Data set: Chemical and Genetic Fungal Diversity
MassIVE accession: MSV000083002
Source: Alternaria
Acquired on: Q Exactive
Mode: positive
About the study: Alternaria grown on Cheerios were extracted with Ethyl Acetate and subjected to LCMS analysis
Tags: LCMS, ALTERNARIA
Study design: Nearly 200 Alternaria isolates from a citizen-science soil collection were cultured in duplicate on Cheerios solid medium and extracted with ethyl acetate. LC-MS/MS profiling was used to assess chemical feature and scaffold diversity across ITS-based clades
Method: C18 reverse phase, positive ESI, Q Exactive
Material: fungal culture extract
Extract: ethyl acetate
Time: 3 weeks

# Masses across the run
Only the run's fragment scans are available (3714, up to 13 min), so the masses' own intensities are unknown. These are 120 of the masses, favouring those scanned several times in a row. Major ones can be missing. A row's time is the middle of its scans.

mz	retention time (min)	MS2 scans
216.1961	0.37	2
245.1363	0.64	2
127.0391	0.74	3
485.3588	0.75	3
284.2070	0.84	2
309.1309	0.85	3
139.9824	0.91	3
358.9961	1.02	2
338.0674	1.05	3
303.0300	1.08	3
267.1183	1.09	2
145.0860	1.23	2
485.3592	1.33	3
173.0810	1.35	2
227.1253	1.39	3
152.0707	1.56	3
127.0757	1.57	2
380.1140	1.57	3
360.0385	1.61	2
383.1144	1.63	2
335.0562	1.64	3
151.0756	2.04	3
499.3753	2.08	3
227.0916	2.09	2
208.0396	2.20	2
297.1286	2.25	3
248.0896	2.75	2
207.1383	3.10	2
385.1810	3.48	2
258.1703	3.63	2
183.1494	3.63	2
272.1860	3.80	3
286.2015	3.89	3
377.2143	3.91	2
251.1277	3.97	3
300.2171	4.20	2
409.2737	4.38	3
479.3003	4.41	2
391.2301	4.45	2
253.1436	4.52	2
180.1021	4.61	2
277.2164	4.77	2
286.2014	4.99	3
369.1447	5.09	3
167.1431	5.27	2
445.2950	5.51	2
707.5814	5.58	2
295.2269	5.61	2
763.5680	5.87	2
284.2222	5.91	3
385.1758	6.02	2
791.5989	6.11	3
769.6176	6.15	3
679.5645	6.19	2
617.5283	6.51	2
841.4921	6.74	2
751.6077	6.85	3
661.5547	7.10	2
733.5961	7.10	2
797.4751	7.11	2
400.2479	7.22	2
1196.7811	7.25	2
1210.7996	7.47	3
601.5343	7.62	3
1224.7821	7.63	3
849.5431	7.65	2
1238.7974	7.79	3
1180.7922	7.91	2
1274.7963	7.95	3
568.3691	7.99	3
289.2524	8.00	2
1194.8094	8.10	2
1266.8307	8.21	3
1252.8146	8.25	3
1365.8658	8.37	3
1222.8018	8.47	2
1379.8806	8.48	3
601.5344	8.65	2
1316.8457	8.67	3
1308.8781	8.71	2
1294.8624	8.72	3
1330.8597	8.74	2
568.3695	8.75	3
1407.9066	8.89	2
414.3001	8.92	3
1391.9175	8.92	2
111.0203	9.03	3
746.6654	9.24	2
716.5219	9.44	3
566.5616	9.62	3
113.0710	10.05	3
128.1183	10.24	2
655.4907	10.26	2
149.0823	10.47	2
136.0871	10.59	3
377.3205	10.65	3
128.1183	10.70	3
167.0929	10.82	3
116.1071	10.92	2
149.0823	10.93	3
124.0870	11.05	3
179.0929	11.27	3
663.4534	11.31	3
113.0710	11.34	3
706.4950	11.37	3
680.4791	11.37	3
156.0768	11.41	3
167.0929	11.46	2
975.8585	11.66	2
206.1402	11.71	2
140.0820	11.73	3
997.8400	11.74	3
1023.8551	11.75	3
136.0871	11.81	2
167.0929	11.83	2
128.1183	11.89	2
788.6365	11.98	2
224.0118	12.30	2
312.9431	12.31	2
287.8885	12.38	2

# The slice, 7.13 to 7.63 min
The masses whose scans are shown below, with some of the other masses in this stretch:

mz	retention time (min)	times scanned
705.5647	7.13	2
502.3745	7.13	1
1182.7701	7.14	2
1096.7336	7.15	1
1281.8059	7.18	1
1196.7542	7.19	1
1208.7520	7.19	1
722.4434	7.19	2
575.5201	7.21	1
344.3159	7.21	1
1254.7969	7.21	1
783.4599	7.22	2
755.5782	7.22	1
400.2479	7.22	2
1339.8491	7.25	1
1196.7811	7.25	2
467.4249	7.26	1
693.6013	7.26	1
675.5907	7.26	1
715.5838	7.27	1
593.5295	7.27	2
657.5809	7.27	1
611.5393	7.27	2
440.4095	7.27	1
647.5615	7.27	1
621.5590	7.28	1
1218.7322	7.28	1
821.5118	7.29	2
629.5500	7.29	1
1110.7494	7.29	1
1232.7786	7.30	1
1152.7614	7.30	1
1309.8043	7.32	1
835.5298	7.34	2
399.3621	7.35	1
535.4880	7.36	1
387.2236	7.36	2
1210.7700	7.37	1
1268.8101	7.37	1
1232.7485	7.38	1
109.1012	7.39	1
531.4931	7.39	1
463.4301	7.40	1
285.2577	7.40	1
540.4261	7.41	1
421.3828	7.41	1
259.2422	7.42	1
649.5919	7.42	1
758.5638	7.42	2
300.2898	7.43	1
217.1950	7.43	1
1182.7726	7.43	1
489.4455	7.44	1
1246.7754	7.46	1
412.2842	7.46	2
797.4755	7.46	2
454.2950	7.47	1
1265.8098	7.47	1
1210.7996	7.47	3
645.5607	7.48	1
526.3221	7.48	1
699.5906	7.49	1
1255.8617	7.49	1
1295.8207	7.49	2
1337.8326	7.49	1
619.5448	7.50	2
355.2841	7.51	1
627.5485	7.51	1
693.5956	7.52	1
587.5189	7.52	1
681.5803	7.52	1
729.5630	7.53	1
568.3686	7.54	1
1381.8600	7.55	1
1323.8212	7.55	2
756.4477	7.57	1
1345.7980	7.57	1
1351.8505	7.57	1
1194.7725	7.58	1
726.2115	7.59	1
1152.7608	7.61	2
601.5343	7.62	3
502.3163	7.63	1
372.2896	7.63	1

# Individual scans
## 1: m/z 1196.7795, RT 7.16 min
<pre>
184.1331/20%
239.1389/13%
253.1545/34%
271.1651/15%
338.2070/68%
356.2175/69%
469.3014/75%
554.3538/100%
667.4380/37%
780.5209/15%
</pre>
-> Unknown.

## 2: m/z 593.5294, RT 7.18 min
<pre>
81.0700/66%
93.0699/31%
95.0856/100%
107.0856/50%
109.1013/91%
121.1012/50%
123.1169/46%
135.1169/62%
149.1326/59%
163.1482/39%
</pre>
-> Fragments: 109.1013 C8H13+, 95.0856 C7H11+. Tentative composition C41H69O2+.

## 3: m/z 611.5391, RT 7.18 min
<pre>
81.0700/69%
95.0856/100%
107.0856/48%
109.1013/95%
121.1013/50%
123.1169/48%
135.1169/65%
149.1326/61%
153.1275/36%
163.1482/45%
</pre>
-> Formula only (level 4): C41H70O3, [M+H]+.

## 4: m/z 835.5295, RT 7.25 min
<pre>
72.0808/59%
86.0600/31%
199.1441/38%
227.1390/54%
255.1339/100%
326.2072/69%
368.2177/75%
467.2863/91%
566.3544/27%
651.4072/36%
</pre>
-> Ion formula C43H80O13P+; adduct and structure open. A better scan would help confirm this.

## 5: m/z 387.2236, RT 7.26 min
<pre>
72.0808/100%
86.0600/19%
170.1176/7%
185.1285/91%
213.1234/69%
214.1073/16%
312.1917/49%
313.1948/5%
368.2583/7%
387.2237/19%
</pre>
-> C17H31N4O6+; most likely C17H30N4O6 as [M+H]+. No structure assigned. Likely class: Polypeptides.
Structure candidates for C17H30N4O6 [M+H]+, most likely first:
  CC(C)C(NC(=O)C1CC(O)CN1)C(=O)NC(C(=O)NCC(=O)O)C(C)C (in silico), p=20%
  not listed, p=80%

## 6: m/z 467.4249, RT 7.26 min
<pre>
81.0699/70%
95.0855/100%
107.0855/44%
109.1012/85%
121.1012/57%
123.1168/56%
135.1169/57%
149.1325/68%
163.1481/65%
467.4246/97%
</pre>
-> Ion formula C33H55O+; adduct and structure open. Likely class: Prenol lipids.

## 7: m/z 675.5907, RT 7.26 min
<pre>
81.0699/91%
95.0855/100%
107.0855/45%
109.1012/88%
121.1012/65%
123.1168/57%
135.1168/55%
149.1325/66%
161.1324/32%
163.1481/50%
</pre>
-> Formula only (level 4): C43H78O5, [M+H]+.

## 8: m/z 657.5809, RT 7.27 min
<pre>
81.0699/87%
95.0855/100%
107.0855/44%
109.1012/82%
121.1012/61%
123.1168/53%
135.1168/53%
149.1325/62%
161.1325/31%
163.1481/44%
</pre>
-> Appears at about the same time as scan 7, and together they fit one molecule, C43H78O5, as [M+H]+ there and [M+H-H2O]+ here. Going by this scan only: Low-mass fragments fit 163.1481 C12H19+, 149.1325 C11H17+, 109.1012 C8H13+, 95.0855 C7H11+, 81.0699 C6H9+. Ranked ion formulas (unconfirmed): C43H77O4+, score 0.78. The first would be C43H76O4 as [M+H]+.

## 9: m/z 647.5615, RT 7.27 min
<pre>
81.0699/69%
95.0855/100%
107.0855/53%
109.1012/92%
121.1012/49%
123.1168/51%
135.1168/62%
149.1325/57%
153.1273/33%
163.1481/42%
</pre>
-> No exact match. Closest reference: DG 36:2 ([M+H]+ 621.5453), shifted by +26.0157 (+C2H2). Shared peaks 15, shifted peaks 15. That gives C41H74O5 ([M+H]+). The scaffold is a hypothesis.

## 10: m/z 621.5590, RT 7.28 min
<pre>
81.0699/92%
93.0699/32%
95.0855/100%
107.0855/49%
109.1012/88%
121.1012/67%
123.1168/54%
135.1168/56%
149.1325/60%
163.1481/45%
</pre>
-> Low-mass fragments fit 149.1325 C11H17+, 109.1012 C8H13+, 107.0855 C8H11+, 95.0855 C7H11+, 81.0699 C6H9+.

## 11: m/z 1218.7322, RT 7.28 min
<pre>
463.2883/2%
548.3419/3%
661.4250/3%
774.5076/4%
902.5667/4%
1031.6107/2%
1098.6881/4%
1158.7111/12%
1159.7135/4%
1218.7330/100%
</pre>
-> Mass differences fit C2H4O2 to 1158.7111.

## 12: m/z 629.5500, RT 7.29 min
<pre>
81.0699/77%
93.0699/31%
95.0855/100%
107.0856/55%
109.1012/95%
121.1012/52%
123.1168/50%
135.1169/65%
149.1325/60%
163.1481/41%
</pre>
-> Elutes with scan 9, and together they fit one molecule, C41H74O5, as [M+H]+ there and [M+H-H2O]+ here. That would make the ion C41H73O4+.

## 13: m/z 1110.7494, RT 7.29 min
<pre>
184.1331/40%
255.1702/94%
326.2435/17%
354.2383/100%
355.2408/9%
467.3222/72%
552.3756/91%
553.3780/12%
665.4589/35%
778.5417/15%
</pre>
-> No confident match or formula.

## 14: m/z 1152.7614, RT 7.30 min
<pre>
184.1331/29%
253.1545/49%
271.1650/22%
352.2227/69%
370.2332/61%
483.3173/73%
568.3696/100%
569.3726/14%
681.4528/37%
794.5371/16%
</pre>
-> Unknown.

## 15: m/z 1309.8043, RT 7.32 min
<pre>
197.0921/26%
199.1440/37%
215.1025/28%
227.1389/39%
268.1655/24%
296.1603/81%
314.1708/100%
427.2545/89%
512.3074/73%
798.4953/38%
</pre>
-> Unassigned.

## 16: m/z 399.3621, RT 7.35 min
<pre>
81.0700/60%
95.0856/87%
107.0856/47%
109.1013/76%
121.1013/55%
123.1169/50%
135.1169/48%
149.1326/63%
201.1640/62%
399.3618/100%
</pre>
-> Peaks explained: 201.1640 C15H21+, 149.1326 C11H17+, 109.1013 C8H13+, 107.0856 C8H11+, 95.0856 C7H11+, 81.0700 C6H9+. Level 3: related to the [M+H-H2O]+ ion of Allobetulin, CC1(C)CCC23CCC4(C)C(CCC5C6(C)CCC(O)C(C)(C)C6CCC54C)C2C1OC3, with -C2H2 (-26.0157 Da). (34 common, 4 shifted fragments) That gives C28H47O+. The formula is firmer than the structure.

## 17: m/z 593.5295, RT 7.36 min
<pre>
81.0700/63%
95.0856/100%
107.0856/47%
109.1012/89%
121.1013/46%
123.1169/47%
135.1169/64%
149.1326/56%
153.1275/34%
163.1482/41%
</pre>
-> Tentative composition C41H69O2+.

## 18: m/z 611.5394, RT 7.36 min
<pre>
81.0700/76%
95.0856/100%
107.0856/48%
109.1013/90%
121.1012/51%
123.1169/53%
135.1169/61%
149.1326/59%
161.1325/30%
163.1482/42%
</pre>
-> Comes out with scan 9, and together they fit one molecule, C41H74O5, as [M+H]+ there and [M+H-2H2O]+ here. So this ion is probably C41H71O3+.

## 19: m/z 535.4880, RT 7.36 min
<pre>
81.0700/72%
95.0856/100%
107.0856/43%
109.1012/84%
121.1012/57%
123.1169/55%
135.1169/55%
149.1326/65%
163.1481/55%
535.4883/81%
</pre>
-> Peaks explained: 109.1012 C8H13+, 95.0856 C7H11+. Formula only (level 4): ion C38H63O+; adduct uncertain.

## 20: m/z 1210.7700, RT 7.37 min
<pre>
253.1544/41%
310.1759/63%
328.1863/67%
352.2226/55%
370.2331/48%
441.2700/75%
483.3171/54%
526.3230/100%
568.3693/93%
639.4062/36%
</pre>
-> Unassigned.

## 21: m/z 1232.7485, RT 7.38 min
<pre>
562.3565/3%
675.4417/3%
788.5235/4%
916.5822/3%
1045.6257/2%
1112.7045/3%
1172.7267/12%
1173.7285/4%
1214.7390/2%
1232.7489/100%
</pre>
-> Mass differences fit H2O to 1214.7390, C2H4O2 to 1172.7267.

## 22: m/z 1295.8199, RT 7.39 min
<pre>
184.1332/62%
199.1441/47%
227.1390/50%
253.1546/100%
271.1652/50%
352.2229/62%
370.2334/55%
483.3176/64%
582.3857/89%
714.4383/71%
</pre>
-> Unknown.

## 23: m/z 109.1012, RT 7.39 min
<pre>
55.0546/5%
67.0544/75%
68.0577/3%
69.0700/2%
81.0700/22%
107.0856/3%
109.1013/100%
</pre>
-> Peaks explained: 81.0700 C6H9+, 67.0544 C5H7+. Ion formula C8H13+; adduct and structure open. May be an in-source fragment.

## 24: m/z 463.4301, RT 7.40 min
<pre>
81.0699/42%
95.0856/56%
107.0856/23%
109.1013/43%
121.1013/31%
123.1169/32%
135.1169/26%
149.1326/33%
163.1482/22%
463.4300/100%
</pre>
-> Low-mass fragments fit 149.1326 C11H17+, 109.1013 C8H13+, 107.0856 C8H11+, 95.0856 C7H11+, 81.0699 C6H9+. Ranked ion formulas (unconfirmed): C34H55+, score 0.85.

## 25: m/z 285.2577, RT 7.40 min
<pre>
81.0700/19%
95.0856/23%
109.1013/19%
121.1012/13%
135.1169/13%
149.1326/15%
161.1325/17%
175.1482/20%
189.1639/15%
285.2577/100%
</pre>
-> Ion formula C21H33+; adduct and structure open.

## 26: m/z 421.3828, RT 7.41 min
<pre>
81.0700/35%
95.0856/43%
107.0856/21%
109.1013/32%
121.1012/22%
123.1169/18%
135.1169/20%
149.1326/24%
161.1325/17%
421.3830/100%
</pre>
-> Fragments: 149.1326 C11H17+, 109.1013 C8H13+, 95.0856 C7H11+, 81.0700 C6H9+. Ion formula C31H49+; adduct and structure open.

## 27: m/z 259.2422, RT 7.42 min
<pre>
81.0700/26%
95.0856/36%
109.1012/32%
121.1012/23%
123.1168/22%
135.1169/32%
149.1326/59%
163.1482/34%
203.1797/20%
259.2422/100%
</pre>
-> Ion formula C19H31+; adduct and structure open.

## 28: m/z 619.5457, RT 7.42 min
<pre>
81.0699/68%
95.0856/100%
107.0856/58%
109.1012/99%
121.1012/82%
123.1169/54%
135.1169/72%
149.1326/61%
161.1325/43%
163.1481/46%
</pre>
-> Fragments: 163.1481 C12H19+, 149.1326 C11H17+, 109.1012 C8H13+, 107.0856 C8H11+, 95.0856 C7H11+, 81.0699 C6H9+. Formula only (level 4): ion C43H71O2+; adduct uncertain.

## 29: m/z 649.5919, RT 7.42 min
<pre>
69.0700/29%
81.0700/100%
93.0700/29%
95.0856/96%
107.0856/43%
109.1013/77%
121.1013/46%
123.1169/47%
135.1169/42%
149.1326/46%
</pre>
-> A weak lead: CE 18:2, C45H76O2, [M+H]+.

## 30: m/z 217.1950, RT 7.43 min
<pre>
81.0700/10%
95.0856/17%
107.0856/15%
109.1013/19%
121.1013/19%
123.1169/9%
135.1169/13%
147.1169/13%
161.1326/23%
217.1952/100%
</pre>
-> Fragments: 161.1326 C12H17+, 109.1013 C8H13+, 107.0856 C8H11+, 95.0856 C7H11+, 81.0700 C6H9+. Ion formula C16H25+; adduct and structure open.

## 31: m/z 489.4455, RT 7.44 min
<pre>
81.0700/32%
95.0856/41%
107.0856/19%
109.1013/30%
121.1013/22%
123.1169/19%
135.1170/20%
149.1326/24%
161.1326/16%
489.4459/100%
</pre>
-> Ranked ion formulas (unconfirmed): C36H57+, score 0.85. Assuming C36H57+: assigned ions: 149.1326 C11H17+, 109.1013 C8H13+, 95.0856 C7H11+, 81.0700 C6H9+.

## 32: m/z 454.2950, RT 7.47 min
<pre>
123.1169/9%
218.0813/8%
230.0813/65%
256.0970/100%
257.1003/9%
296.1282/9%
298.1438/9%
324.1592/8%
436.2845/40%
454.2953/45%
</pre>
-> Ion formula C28H40NO4+; adduct and structure open.

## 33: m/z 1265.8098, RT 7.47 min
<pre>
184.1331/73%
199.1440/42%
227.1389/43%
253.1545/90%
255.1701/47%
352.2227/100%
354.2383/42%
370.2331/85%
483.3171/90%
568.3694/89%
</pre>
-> Unknown.

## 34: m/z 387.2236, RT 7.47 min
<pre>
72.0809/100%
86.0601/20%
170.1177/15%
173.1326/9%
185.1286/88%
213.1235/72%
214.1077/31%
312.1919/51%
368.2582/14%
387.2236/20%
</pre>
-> C17H31N4O6+; most likely C17H30N4O6 as [M+H]+. No structure assigned. Likely class: Polypeptides.
Structure candidates for C17H30N4O6 [M+H]+, most likely first:
  CC(C)C(NC(=O)C1CC(O)CN1)C(=O)NC(C(=O)NCC(=O)O)C(C)C (in silico), p=20%
  not listed, p=80%

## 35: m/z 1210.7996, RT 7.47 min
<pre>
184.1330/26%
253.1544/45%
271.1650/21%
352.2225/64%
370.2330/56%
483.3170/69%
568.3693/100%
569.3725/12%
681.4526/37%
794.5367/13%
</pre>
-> Not annotated.

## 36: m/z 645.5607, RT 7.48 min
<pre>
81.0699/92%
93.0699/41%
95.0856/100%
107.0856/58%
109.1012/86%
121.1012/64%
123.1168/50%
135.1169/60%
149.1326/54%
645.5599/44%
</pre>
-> Peaks explained: 109.1012 C8H13+, 107.0856 C8H11+, 95.0856 C7H11+, 81.0699 C6H9+. Level 4: C45H73O2+.

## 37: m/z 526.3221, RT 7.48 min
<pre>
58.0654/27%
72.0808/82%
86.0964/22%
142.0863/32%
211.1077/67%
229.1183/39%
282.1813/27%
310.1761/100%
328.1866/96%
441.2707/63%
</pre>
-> Low-mass fragments fit 142.0863 C7H12NO2+, 86.0964 C5H12N+, 72.0808 C4H10N+, 58.0654 C3H8N+.

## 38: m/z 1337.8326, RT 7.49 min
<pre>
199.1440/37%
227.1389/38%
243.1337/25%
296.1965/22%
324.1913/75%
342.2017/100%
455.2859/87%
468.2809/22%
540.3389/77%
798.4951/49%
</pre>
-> No annotation.

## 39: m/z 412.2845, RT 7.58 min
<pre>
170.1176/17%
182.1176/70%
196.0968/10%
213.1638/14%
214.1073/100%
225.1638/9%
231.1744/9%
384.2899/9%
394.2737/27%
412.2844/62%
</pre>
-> Mass differences fit H2O to 394.2737. Ion formula C26H38NO3+; adduct and structure open. Likely class: Prenol lipids.

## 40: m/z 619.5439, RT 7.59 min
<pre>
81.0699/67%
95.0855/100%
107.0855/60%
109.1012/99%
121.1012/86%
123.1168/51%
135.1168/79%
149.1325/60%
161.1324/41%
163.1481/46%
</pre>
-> Precursor ion composition C43H71O2+; no structure assigned.

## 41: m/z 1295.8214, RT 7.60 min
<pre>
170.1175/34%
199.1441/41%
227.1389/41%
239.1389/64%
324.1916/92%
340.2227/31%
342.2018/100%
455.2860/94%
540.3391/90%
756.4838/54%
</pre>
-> Low-mass fragments fit 170.1175 C9H16NO2+.

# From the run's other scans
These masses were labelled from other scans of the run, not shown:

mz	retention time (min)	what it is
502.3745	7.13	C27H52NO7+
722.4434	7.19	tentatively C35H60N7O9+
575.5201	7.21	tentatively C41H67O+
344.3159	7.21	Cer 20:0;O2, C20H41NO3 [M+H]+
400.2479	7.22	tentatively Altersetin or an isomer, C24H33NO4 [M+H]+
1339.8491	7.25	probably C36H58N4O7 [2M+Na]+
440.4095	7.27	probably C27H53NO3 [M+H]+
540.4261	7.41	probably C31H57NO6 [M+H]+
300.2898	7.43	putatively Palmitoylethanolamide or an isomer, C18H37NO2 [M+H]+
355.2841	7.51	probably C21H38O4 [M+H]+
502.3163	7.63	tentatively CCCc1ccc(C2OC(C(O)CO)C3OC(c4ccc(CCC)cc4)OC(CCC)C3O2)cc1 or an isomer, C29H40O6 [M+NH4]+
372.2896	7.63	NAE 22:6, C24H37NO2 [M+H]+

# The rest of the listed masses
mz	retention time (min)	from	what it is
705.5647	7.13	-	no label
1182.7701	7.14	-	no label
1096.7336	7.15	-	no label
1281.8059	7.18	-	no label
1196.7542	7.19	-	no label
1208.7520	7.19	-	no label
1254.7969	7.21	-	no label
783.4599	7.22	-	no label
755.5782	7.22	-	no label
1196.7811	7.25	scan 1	no label
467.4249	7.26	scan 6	C33H55O+
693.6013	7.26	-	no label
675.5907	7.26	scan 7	probably C43H78O5 [M+H]+
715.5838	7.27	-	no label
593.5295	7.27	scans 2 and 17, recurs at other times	tentatively C41H69O2+ (perhaps background, or a peak's tail)
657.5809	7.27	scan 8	no label
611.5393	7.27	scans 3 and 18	probably C41H70O3 [M+H]+
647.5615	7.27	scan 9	probably C41H74O5 [M+H]+
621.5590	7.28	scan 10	no label
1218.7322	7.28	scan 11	no label
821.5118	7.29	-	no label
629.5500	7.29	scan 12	tentatively C41H73O4+
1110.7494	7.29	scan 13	no label
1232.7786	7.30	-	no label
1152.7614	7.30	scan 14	no label
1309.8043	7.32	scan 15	no label
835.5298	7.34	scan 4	probably C43H80O13P+
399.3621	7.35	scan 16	C28H47O+
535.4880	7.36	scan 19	C38H63O+
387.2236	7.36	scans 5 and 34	probably C17H30N4O6 [M+H]+
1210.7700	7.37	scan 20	no label
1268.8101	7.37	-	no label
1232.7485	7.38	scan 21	no label
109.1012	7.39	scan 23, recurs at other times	C8H13+ (perhaps background, or a peak's tail)
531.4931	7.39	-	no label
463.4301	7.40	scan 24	no label
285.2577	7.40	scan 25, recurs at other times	C21H33+ (perhaps background, or a peak's tail)
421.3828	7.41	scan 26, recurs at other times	C31H49+ (perhaps background, or a peak's tail)
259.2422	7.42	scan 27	C19H31+
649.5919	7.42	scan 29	tentatively CE 18:2, C45H76O2 [M+H]+
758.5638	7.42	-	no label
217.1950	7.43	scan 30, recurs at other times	C16H25+ (perhaps background, or a peak's tail)
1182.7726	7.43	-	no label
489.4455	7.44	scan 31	no label
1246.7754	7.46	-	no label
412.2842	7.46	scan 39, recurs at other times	C26H38NO3+ (perhaps background, or a peak's tail)
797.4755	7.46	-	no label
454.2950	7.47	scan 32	C28H40NO4+
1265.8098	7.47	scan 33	no label
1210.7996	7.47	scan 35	no label
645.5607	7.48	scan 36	C45H73O2+
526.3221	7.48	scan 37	no label
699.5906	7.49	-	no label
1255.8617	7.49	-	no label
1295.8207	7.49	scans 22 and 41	no label
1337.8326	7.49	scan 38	no label
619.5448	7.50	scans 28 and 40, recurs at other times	C43H71O2+ (perhaps background, or a peak's tail)
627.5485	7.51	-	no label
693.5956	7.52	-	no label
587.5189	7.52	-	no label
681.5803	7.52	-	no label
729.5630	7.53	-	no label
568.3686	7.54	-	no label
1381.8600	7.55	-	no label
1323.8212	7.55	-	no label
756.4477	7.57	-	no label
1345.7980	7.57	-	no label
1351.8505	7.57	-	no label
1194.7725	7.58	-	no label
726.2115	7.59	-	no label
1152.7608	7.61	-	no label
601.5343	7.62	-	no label